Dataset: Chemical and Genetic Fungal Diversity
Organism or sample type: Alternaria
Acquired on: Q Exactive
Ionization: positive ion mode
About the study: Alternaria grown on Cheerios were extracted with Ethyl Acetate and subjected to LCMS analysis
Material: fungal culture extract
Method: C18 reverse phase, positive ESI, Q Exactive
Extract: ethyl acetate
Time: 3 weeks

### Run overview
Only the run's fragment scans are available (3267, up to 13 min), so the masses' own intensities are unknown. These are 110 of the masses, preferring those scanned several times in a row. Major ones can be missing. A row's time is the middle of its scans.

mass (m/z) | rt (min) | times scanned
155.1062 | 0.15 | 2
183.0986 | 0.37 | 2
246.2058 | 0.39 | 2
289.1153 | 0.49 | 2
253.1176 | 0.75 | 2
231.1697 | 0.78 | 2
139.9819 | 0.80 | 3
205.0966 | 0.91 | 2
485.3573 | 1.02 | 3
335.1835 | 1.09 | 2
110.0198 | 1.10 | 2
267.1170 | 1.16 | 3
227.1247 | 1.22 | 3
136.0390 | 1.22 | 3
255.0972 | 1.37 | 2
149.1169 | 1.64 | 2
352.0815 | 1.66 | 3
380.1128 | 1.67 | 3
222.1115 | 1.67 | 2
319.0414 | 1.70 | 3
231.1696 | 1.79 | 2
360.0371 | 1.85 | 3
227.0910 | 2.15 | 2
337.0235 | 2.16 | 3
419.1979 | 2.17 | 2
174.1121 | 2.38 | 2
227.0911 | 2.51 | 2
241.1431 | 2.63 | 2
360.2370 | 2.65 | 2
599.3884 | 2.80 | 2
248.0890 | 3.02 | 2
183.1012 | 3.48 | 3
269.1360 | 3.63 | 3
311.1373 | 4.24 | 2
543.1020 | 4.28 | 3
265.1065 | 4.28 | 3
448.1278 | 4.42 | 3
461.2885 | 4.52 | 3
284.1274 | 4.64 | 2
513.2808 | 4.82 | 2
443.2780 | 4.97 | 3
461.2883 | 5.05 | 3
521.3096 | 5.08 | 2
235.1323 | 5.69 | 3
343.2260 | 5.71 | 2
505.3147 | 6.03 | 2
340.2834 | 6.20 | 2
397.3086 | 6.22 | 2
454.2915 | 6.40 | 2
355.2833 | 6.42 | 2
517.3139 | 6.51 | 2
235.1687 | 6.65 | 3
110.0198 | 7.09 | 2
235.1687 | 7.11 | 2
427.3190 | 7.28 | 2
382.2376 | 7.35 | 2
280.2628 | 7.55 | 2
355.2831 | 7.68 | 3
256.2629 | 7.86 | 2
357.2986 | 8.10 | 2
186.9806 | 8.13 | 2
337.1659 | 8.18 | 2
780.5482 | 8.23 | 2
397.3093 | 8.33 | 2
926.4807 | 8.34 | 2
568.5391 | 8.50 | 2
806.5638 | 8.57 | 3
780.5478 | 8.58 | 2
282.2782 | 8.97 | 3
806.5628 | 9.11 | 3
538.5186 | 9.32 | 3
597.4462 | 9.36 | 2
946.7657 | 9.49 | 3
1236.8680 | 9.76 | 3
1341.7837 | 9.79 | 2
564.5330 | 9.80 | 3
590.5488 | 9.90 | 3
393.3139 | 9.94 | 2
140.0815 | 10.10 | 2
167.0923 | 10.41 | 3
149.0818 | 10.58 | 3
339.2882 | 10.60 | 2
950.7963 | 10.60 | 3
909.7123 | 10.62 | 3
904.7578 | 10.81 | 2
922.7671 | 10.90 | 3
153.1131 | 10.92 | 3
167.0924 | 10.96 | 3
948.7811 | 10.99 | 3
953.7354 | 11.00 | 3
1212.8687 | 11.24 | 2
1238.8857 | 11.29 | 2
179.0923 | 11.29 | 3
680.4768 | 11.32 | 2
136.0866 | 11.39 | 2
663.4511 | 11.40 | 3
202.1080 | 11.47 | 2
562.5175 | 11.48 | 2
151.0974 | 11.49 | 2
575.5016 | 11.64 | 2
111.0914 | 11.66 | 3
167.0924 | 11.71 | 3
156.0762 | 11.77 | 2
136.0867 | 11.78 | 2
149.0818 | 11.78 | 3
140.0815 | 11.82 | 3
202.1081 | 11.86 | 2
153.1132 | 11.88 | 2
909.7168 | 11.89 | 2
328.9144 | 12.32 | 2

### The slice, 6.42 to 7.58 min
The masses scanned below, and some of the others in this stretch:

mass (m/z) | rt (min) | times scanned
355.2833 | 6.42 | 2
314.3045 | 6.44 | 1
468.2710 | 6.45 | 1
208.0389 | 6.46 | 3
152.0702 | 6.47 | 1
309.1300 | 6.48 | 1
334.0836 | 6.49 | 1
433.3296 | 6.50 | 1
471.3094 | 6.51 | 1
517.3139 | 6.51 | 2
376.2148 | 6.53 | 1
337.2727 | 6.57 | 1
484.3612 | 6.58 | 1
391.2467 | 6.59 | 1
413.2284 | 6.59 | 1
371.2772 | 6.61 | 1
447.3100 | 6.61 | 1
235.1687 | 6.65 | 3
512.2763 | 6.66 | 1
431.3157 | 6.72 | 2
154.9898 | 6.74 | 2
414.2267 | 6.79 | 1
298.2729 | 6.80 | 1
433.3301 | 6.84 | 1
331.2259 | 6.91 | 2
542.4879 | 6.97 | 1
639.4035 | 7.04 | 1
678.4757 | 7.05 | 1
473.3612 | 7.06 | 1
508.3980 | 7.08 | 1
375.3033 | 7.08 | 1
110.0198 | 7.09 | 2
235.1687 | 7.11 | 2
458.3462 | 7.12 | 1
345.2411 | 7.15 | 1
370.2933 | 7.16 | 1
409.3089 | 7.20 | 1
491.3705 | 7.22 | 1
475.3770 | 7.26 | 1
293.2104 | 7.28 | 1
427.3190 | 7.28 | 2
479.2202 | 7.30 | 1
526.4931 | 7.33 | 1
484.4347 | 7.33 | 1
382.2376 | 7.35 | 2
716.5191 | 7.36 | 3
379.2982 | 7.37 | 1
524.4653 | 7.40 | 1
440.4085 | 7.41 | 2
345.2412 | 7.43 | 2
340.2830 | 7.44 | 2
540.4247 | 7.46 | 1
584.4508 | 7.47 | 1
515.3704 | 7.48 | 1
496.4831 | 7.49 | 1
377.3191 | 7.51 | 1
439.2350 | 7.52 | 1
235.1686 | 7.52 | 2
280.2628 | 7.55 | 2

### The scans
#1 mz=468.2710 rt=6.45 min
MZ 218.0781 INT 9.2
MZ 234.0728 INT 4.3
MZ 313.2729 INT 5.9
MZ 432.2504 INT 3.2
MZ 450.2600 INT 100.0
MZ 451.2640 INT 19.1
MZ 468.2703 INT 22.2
C26H39NNaO5+; most likely C26H39NO5 as [M+Na]+. No structure assigned. Confidence 0.87.
Peaks: 218.0781 = C10H13NNaO3+ | 234.0728 = C10H13NNaO4+ | 450.2600 = C26H37NNaO4+ (H2O lost) | 468.2703 = precursor

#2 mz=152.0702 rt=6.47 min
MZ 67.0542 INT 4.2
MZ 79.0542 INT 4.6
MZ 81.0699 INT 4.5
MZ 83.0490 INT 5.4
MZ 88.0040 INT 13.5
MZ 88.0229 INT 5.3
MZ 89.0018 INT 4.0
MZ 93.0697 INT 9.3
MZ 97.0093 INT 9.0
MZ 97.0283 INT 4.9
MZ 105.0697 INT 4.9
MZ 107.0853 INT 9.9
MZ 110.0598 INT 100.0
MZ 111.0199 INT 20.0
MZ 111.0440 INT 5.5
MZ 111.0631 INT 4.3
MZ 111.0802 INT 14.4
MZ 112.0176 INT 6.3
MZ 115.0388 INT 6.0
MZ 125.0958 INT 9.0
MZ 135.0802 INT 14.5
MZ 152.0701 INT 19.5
C8H10NO2+; most likely C8H9NO2 as [M+H]+. No structure assigned. Confidence 0.83.
Structure candidates for C8H9NO2 [M+H]+, most likely first: 18% Acetaminophen, CC(=O)Nc1ccc(O)cc1 | 8% 3-Acetamidophenol, CC(=O)Nc1cccc(O)c1 | 74% other
Peaks: 67.0542 = C5H7+ (C3H3NO2 lost) | 79.0542 = C6H7+ (C2H3NO2 lost) | 81.0699 = C6H9+ (C2HNO2 lost) | 83.0490 = C5H7O+ (C3H3NO lost) | 93.0697 = C7H9+ (CHNO2 lost) | 97.0283 = C5H5O2+ (C3H5N lost) | 110.0598 = C6H8NO+ (C2H2O lost) | 111.0440 = C6H7O2+ (C2H3N lost) | 152.0701 = precursor

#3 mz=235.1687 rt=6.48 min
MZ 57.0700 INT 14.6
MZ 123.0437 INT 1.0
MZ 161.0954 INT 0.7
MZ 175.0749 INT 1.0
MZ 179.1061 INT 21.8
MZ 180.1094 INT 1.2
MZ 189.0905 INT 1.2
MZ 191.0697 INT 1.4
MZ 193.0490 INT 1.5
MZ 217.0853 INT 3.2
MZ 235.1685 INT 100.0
[M+H]+ of C15H22O2, probably 3,5-Ditert-butyl-4-hydroxybenzaldehyde, CC(C)(C)c1cc(C=O)cc(C(C)(C)C)c1O. Confidence 0.87.
Structure candidates for C15H22O2 [M+H]+, most likely first: 87% 3,5-Ditert-butyl-4-hydroxybenzaldehyde, CC(C)(C)c1cc(C=O)cc(C(C)(C)C)c1O | 6% 3,5-Di-tert-butylsalicylaldehyde, CC(C)(C)c1cc(C=O)c(O)c(C(C)(C)C)c1 | 7% other
Peaks: 57.0700 = C4H9+ (piece *C(C)(C)C) | 123.0437 = C7H7O2+ | 179.1061 = C11H15O2+ (piece *c1cc(C=O)cc(C(C)(C)C)c1O) | 235.1685 = precursor

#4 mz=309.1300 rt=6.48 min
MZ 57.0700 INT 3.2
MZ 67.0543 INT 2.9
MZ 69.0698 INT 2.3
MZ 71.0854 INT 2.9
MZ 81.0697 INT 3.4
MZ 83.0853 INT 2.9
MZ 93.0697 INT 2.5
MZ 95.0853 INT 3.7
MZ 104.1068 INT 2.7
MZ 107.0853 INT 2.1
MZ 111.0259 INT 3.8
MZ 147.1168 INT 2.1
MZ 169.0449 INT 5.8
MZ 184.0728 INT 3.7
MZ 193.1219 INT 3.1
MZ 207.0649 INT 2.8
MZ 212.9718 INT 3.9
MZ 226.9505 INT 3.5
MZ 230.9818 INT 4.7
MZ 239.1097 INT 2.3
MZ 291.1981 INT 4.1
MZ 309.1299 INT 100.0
Fragments with one fitting formula: 147.1168 C11H15+, 107.0853 C8H11+, 104.1068 C5H14NO+, 95.0853 C7H11+, 93.0697 C7H9+, 83.0853 C6H11+, 81.0697 C6H9+, 71.0854 C5H11+, 69.0698 C5H9+, 67.0543 C5H7+, 57.0700 C4H9+.

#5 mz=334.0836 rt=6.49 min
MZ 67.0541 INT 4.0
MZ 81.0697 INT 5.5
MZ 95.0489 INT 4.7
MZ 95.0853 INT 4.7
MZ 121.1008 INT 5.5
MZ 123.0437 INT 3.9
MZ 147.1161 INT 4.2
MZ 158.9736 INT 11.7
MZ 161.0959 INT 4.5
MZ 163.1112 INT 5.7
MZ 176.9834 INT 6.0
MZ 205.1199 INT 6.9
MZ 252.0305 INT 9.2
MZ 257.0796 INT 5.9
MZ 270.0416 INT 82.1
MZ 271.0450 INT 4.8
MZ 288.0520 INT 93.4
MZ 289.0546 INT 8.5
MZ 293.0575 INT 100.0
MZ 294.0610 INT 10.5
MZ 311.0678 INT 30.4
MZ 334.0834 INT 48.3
Fragments with one fitting formula: 163.1112 C11H15O+, 81.0697 C6H9+.

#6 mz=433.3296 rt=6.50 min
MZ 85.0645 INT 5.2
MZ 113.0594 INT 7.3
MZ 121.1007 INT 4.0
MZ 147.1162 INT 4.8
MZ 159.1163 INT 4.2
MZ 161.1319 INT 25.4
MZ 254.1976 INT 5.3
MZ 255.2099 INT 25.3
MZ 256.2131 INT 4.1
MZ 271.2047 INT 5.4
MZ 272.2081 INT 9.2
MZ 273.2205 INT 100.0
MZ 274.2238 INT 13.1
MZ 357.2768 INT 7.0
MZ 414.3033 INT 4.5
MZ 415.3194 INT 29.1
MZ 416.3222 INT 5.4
Tentatively Barbourgenin, CC1C2C(CC3C4CCC5CC(O)CCC5(C)C4CCC32C)OC12CCC(CO)CO2 or a related isomer (C27H44O4, [M+H]+). Confidence 0.51.
Peaks: 85.0645 = C5H9O+ | 113.0594 = C6H9O2+ | 147.1162 = C11H15+ | 159.1163 = C12H15+ | 161.1319 = C12H17+ | 255.2099 = C19H27+ | 271.2047 = C19H27O+ | 273.2205 = C19H29O+ | 357.2768 = C24H37O2+ (C3H8O2 lost) | 415.3194 = C27H43O3+ (H2O lost)

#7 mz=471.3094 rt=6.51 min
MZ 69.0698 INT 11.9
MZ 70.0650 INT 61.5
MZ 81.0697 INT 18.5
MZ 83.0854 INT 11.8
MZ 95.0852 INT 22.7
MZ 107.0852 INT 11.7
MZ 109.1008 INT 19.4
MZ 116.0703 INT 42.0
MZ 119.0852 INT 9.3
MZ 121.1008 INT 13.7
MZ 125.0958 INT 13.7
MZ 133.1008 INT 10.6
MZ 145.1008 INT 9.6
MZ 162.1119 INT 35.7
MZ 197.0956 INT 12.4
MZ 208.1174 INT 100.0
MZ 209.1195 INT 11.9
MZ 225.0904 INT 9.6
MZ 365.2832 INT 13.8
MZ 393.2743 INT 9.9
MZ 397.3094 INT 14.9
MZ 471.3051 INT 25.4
Neutral losses: C2H2O3 to 397.3094. Fragments with one fitting formula: 162.1119 C7H16NO3+, 145.1008 C11H13+, 133.1008 C10H13+, 125.0958 C8H13O+, 119.0852 C9H11+, 116.0703 C5H10NO2+, 109.1008 C8H13+, 107.0852 C8H11+, 95.0852 C7H11+, 83.0854 C6H11+, 81.0697 C6H9+, 70.0650 C4H8N+, 69.0698 C5H9+.

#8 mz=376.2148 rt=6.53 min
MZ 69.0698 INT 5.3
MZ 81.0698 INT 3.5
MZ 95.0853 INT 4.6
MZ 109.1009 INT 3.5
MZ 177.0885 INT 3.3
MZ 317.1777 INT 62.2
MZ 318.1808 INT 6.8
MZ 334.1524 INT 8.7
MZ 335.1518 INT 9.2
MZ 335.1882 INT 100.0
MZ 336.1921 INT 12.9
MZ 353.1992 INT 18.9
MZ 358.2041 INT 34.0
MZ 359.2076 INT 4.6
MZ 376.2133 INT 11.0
Neutral losses: H2O to 358.2041. Fragments with one fitting formula: 69.0698 C5H9+. Ranked ion formulas (unconfirmed): C18H34NO5S+ 0.19.

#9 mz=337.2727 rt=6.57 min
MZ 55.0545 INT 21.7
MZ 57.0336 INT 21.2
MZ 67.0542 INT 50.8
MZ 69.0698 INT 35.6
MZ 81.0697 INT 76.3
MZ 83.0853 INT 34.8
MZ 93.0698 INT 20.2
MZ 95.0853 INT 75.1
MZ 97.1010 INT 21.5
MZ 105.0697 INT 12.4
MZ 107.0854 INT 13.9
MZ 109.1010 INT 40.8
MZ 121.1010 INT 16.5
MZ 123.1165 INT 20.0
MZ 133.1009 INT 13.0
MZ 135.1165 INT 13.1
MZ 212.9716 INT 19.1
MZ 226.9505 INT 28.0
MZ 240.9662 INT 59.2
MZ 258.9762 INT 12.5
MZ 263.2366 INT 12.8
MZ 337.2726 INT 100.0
A weak lead: MG 18:2, C21H38O4, [M+H-H2O]+. Confidence 0.64.
Peaks: 55.0545 = C4H7+ | 57.0336 = C3H5O+ | 67.0542 = C5H7+ | 69.0698 = C5H9+ | 81.0697 = C6H9+ | 83.0853 = C6H11+ | 93.0698 = C7H9+ | 95.0853 = C7H11+ | 97.1010 = C7H13+ | 105.0697 = C8H9+ | 107.0854 = C8H11+ | 109.1010 = C8H13+ | 123.1165 = C9H15+ | 133.1009 = C10H13+ | 135.1165 = C10H15+ | 263.2366 = C18H31O+ (C3H6O2 lost) | 337.2726 = precursor

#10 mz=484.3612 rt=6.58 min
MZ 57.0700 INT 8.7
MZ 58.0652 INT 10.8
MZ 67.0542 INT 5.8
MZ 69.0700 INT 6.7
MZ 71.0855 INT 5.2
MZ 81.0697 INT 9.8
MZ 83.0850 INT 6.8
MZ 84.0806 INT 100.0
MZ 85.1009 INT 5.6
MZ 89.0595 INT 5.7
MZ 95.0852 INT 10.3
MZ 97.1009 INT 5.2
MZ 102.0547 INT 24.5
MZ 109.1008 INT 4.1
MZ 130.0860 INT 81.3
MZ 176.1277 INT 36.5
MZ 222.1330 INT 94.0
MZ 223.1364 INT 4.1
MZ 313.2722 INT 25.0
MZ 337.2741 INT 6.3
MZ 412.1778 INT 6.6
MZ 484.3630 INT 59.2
C27H50NO6+; most likely C27H49NO6 as [M+H]+. No structure assigned. Confidence 0.89.
Peaks: 57.0700 = C4H9+ | 58.0652 = C3H8N+ | 67.0542 = C5H7+ | 69.0700 = C5H9+ | 71.0855 = C5H11+ | 81.0697 = C6H9+ | 83.0850 = C6H11+ | 84.0806 = C5H10N+ | 85.1009 = C6H13+ | 95.0852 = C7H11+ | 97.1009 = C7H13+ | 102.0547 = C4H8NO2+ | 109.1008 = C8H13+ | 130.0860 = C6H12NO2+ | 176.1277 = C8H18NO3+ | 222.1330 = C9H20NO5+ | 313.2722 = C19H37O3+ | 484.3630 = precursor

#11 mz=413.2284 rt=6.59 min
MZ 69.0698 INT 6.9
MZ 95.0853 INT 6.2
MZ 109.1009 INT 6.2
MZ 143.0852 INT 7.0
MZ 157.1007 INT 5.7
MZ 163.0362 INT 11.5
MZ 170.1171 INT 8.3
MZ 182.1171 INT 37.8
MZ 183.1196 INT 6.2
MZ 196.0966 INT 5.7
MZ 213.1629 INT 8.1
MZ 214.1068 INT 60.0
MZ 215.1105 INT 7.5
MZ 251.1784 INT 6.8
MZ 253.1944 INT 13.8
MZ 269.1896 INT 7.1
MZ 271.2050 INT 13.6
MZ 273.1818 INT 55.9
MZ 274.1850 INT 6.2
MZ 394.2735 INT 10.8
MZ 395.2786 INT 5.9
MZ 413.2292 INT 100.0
C23H34NaO5+; most likely C23H34O5 as [M+Na]+. No structure assigned. This scan alone may not settle the call. Confidence 0.87.
Peaks: 69.0698 = C5H9+ | 95.0853 = C7H11+ | 109.1009 = C8H13+ | 143.0852 = C11H11+ | 157.1007 = C12H13+ | 163.0362 = C7H8NaO3+ | 213.1629 = C16H21+ | 251.1784 = C19H23+ | 253.1944 = C19H25+ | 269.1896 = C19H25O+ | 271.2050 = C19H27O+ | 273.1818 = C16H26NaO2+ | 413.2292 = precursor

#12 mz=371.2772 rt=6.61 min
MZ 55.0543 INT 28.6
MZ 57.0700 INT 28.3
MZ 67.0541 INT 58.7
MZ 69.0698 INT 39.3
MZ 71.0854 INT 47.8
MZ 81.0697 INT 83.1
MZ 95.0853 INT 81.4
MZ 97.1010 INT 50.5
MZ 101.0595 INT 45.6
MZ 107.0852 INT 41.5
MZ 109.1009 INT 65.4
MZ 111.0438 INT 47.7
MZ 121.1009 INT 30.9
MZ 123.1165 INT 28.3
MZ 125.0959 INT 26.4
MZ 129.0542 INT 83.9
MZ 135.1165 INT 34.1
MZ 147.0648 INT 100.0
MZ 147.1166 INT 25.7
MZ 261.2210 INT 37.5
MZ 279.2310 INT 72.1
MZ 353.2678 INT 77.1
Probably MG 18:2;O, C21H38O5, as [M+H]+. Confidence 0.77.
Peaks: 55.0543 = C4H7+ | 57.0700 = C4H9+ | 67.0541 = C5H7+ | 69.0698 = C5H9+ | 71.0854 = C5H11+ | 81.0697 = C6H9+ | 95.0853 = C7H11+ | 97.1010 = C7H13+ | 101.0595 = C5H9O2+ | 107.0852 = C8H11+ | 109.1009 = C8H13+ | 111.0438 = C6H7O2+ | 123.1165 = C9H15+ | 125.0959 = C8H13O+ | 129.0542 = C6H9O3+ | 135.1165 = C10H15+ | 147.0648 = C6H11O4+ | 147.1166 = C11H15+ | 261.2210 = C18H29O+ | 279.2310 = C18H31O2+ (C3H8O3 lost) | 353.2678 = C21H37O4+ (H2O lost)

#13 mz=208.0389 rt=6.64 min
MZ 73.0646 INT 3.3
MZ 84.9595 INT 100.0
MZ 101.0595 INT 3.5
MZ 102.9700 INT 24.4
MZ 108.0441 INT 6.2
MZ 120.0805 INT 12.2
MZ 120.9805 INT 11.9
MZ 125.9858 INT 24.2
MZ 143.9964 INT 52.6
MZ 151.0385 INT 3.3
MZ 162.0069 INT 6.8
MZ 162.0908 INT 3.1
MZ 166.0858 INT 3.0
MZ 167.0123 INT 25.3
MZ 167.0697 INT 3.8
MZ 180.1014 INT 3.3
Reads as calcium adduct ion (CaC7H10N3O2+). This scan alone may not settle the call. Confidence 0.79.

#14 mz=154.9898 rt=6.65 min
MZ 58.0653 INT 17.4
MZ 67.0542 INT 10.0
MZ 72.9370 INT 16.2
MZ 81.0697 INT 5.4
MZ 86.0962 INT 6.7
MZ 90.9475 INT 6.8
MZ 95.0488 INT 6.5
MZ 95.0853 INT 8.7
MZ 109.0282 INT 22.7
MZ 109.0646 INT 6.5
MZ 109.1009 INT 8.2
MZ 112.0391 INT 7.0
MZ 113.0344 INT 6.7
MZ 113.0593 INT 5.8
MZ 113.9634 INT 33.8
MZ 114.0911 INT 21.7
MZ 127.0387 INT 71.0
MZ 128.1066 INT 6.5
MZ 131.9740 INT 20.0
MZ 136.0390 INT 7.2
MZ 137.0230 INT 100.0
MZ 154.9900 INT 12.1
Reads as iron adduct ion (FeC4H7N2O+). This scan alone may not settle the call. Confidence 0.91.

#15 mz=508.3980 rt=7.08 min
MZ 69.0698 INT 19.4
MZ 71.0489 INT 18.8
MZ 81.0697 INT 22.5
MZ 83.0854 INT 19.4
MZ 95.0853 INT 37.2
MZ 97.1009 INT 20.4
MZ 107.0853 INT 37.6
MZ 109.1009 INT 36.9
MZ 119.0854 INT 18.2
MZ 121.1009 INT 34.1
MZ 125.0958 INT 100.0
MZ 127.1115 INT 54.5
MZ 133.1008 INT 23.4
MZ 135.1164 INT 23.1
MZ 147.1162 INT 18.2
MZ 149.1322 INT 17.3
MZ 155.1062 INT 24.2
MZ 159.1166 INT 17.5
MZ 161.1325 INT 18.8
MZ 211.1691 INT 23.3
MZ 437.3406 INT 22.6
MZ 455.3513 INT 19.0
Ion formula C30H54NO5+; adduct and structure open. Confidence 1.00.
Peaks: 69.0698 = C5H9+ | 71.0489 = C4H7O+ | 81.0697 = C6H9+ | 83.0854 = C6H11+ | 95.0853 = C7H11+ | 97.1009 = C7H13+ | 107.0853 = C8H11+ | 109.1009 = C8H13+ | 119.0854 = C9H11+ | 125.0958 = C8H13O+ | 127.1115 = C8H15O+ | 133.1008 = C10H13+ | 135.1164 = C10H15+ | 147.1162 = C11H15+ | 149.1322 = C11H17+ | 155.1062 = C9H15O2+ | 159.1166 = C12H15+ | 161.1325 = C12H17+ | 211.1691 = C13H23O2+ | 437.3406 = C30H45O2+ | 455.3513 = C30H47O3+ (2 H2O + NH3 lost)

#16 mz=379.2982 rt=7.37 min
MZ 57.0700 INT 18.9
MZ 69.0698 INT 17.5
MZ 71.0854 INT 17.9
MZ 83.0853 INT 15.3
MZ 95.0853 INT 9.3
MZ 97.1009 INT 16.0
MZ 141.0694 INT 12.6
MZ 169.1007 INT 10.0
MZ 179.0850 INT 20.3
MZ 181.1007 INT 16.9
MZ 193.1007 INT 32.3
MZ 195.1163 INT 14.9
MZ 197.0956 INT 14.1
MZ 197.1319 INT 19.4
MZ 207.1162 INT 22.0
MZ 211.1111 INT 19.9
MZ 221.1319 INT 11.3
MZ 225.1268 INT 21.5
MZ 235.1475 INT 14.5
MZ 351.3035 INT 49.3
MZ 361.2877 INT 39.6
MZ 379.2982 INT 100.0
Ion formula C27H39O+; adduct and structure open. Confidence 0.92.
Peaks: 57.0700 = C4H9+ | 69.0698 = C5H9+ | 71.0854 = C5H11+ | 83.0853 = C6H11+ | 95.0853 = C7H11+ | 97.1009 = C7H13+ | 141.0694 = C11H9+ | 169.1007 = C13H13+ | 179.0850 = C14H11+ | 181.1007 = C14H13+ | 193.1007 = C15H13+ | 195.1163 = C15H15+ | 197.0956 = C14H13O+ | 197.1319 = C15H17+ | 207.1162 = C16H15+ | 211.1111 = C15H15O+ | 221.1319 = C17H17+ | 225.1268 = C16H17O+ | 235.1475 = C18H19+ | 351.3035 = C26H39+ (CO lost) | 361.2877 = C27H37+ (H2O lost) | 379.2982 = precursor

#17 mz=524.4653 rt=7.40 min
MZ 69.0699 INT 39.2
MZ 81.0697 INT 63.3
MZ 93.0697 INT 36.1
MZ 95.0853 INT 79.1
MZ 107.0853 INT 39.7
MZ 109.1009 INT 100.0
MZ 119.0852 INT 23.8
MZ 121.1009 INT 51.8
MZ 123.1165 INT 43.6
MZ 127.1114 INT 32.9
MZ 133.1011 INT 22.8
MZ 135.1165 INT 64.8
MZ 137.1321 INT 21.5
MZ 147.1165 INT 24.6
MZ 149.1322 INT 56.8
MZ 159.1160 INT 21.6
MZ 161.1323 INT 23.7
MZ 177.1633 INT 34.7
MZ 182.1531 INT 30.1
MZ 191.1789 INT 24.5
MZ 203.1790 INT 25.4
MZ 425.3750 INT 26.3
Ion formula probably C32H62NO4+. Confidence 0.63.
Peaks: 69.0699 = C5H9+ | 81.0697 = C6H9+ | 93.0697 = C7H9+ | 95.0853 = C7H11+ | 107.0853 = C8H11+ | 109.1009 = C8H13+ | 119.0852 = C9H11+ | 123.1165 = C9H15+ | 127.1114 = C8H15O+ | 133.1011 = C10H13+ | 135.1165 = C10H15+ | 137.1321 = C10H17+ | 147.1165 = C11H15+ | 149.1322 = C11H17+ | 159.1160 = C12H15+ | 161.1323 = C12H17+ | 177.1633 = C13H21+ | 182.1531 = C11H20NO+ | 191.1789 = C14H23+ | 203.1790 = C15H23+

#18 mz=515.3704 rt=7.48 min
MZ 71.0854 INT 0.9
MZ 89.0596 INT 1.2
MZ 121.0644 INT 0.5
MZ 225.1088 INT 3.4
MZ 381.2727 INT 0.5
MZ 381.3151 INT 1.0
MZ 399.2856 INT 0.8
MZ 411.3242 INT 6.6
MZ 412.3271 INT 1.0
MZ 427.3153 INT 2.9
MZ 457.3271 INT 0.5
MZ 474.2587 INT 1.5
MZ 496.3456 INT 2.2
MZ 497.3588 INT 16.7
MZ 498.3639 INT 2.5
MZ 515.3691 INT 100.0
Ion formula probably C30H52NaO5+. Another ion of the same compound would help confirm this. Confidence 0.74.
Peaks: 71.0854 = C5H11+ | 225.1088 = C10H18NaO4+ | 381.3151 = C27H41O+ | 399.2856 = C24H40NaO3+ | 411.3242 = C28H43O2+ | 497.3588 = C30H50NaO4+ (H2O lost) | 515.3691 = precursor

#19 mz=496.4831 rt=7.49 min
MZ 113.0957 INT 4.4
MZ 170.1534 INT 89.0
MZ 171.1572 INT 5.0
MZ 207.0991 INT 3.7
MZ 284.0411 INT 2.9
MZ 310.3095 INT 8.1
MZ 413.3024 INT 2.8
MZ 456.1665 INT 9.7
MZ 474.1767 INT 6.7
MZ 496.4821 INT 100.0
C30H62N3O2+; most likely C30H61N3O2 as [M+H]+. No structure assigned. Confidence 0.91. Class: Fatty Acyls.
Structure candidates for C30H61N3O2 [M+H]+, most likely first: 11% CCCCCCCCCCCCCCCC(=O)NCCCCNCCCNC(=O)CCCCCC (in silico) | 89% other
Peaks: 113.0957 = C7H13O+ | 170.1534 = C10H20NO+ | 310.3095 = C20H40NO+ | 496.4821 = precursor

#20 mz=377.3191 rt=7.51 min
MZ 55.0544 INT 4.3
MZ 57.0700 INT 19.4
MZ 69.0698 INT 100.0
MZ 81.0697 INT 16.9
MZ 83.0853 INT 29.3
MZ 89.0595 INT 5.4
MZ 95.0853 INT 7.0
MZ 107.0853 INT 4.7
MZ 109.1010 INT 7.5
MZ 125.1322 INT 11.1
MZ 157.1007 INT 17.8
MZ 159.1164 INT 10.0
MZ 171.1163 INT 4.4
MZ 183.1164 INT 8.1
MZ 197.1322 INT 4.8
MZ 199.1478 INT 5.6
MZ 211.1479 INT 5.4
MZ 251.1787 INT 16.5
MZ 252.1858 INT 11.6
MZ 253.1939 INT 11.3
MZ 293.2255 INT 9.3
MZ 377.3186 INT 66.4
Ion formula C28H41+; adduct and structure open. Confidence 1.00. Class: Steroids and steroid derivatives.
Peaks: 55.0544 = C4H7+ | 57.0700 = C4H9+ | 69.0698 = C5H9+ | 81.0697 = C6H9+ | 83.0853 = C6H11+ | 95.0853 = C7H11+ | 107.0853 = C8H11+ | 109.1010 = C8H13+ | 125.1322 = C9H17+ | 157.1007 = C12H13+ | 159.1164 = C12H15+ | 171.1163 = C13H15+ | 183.1164 = C14H15+ | 197.1322 = C15H17+ | 199.1478 = C15H19+ | 211.1479 = C16H19+ | 251.1787 = C19H23+ | 252.1858 = C19H24+• | 253.1939 = C19H25+ | 293.2255 = C22H29+ (C6H12 lost) | 377.3186 = precursor

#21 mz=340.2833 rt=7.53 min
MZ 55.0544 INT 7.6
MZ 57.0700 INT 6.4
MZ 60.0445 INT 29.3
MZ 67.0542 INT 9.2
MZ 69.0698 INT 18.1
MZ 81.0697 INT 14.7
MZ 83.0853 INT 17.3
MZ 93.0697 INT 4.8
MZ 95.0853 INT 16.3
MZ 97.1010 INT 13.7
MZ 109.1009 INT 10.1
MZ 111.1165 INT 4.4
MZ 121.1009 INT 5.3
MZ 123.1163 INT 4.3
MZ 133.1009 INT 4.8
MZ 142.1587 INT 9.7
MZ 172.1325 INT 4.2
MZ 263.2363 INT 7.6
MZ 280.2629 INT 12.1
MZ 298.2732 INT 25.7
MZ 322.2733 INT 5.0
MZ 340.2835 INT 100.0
C20H38NO3+; most likely C20H37NO3 as [M+H]+. No structure assigned. Confidence 0.80.
Peaks: 55.0544 = C4H7+ | 57.0700 = C4H9+ | 60.0445 = C2H6NO+ | 67.0542 = C5H7+ | 69.0698 = C5H9+ | 81.0697 = C6H9+ | 83.0853 = C6H11+ | 93.0697 = C7H9+ | 95.0853 = C7H11+ | 97.1010 = C7H13+ | 109.1009 = C8H13+ | 111.1165 = C8H15+ | 123.1163 = C9H15+ | 133.1009 = C10H13+ | 142.1587 = C9H20N+ | 172.1325 = C9H18NO2+ | 263.2363 = C18H31O+ (C2H7NO2 lost) | 280.2629 = C18H34NO+ (C2H4O2 lost) | 298.2732 = C18H36NO2+ (C2H2O lost) | 322.2733 = C20H36NO2+ (H2O lost) | 340.2835 = precursor

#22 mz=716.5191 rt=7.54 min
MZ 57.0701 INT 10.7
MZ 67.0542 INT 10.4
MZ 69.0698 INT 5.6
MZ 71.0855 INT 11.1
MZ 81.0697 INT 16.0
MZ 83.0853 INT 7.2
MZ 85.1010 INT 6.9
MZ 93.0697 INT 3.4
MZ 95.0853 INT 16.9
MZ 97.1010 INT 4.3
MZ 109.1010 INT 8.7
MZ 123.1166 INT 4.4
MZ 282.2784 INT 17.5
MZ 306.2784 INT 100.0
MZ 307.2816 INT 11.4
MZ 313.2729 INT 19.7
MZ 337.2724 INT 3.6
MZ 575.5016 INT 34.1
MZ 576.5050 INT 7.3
[M+H]+ of PE 34:2, C39H74NO8P (rule-based lipid annotation).
Peaks: 57.0701 = C4H9+ | 67.0542 = C5H7+ | 69.0698 = C5H9+ | 71.0855 = C5H11+ | 81.0697 = C6H9+ | 83.0853 = C6H11+ | 85.1010 = C6H13+ | 95.0853 = C7H11+ | 97.1010 = C7H13+ | 109.1010 = C8H13+ | 123.1166 = C9H15+ | 282.2784 = C18H36NO+ | 306.2784 = C20H36NO+ | 313.2729 = C19H37O3+ | 575.5016 = C37H67O4+

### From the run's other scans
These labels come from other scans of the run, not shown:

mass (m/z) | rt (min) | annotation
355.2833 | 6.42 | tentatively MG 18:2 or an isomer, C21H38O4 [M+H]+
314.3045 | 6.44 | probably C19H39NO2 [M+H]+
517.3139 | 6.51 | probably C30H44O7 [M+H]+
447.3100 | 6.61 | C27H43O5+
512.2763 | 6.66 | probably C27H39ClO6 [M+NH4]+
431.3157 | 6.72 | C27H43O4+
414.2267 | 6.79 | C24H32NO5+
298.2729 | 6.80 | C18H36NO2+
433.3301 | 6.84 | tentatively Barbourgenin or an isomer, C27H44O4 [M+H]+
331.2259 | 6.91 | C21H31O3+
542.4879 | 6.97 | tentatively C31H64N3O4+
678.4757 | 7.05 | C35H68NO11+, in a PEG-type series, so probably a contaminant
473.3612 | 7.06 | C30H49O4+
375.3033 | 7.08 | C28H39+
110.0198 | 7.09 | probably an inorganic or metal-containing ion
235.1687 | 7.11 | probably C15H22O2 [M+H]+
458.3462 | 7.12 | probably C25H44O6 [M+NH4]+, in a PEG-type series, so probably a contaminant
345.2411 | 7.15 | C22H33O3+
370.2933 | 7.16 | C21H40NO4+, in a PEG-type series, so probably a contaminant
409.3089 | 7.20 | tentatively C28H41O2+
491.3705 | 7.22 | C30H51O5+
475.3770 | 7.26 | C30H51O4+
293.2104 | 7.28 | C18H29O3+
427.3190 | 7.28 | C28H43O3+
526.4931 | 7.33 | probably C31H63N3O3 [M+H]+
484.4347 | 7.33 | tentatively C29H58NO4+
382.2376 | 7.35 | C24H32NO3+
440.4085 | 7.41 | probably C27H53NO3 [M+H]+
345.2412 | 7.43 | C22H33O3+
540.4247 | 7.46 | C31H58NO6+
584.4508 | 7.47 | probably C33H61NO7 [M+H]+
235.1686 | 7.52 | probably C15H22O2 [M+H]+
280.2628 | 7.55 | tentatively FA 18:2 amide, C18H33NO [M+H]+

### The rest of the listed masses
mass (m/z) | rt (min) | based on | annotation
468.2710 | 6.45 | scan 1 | probably C26H39NO5 [M+Na]+
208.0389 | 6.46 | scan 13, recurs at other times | probably a calcium adduct ion (perhaps background, or a peak's tail)
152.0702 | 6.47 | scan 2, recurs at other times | probably C8H9NO2 [M+H]+ (perhaps background, or a peak's tail)
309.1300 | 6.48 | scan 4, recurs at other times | unassigned (perhaps background, or a peak's tail)
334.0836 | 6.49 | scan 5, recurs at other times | unassigned (perhaps background, or a peak's tail)
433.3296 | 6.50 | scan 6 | tentatively Barbourgenin or an isomer, C27H44O4 [M+H]+
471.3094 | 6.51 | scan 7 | unassigned
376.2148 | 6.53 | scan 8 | unassigned
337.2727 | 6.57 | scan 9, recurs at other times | tentatively MG 18:2, C21H38O4 [M+H-H2O]+ (perhaps background, or a peak's tail)
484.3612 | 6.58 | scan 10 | probably C27H49NO6 [M+H]+
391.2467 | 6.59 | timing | probably [M+H]+ of the molecule that gives 413.2284 (C23H34O5)
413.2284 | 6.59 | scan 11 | probably C23H34O5 [M+Na]+
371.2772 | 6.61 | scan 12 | likely MG 18:2;O, C21H38O5 [M+H]+
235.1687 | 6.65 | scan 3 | likely 3,5-Ditert-butyl-4-hydroxybenzaldehyde, C15H22O2 [M+H]+, usually a lab contaminant
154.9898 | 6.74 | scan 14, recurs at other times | probably an iron adduct ion (perhaps background, or a peak's tail)
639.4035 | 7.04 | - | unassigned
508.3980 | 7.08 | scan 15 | C30H54NO5+
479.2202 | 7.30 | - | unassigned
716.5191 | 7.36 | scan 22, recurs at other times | PE 34:2, C39H74NO8P [M+H]+ (perhaps background, or a peak's tail)
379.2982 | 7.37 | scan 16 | C27H39O+
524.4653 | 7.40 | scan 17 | tentatively C32H62NO4+
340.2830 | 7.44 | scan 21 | probably C20H37NO3 [M+H]+
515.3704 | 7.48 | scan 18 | tentatively C30H52NaO5+
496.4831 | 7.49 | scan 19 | probably C30H61N3O2 [M+H]+
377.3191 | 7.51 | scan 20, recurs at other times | C28H41+ (perhaps background, or a peak's tail)
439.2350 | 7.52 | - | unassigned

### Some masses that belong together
- At 6.59 min, 2 masses probably come from one molecule, C23H34O5: 413.2284 [M+Na]+ and 391.2467 [M+H]+.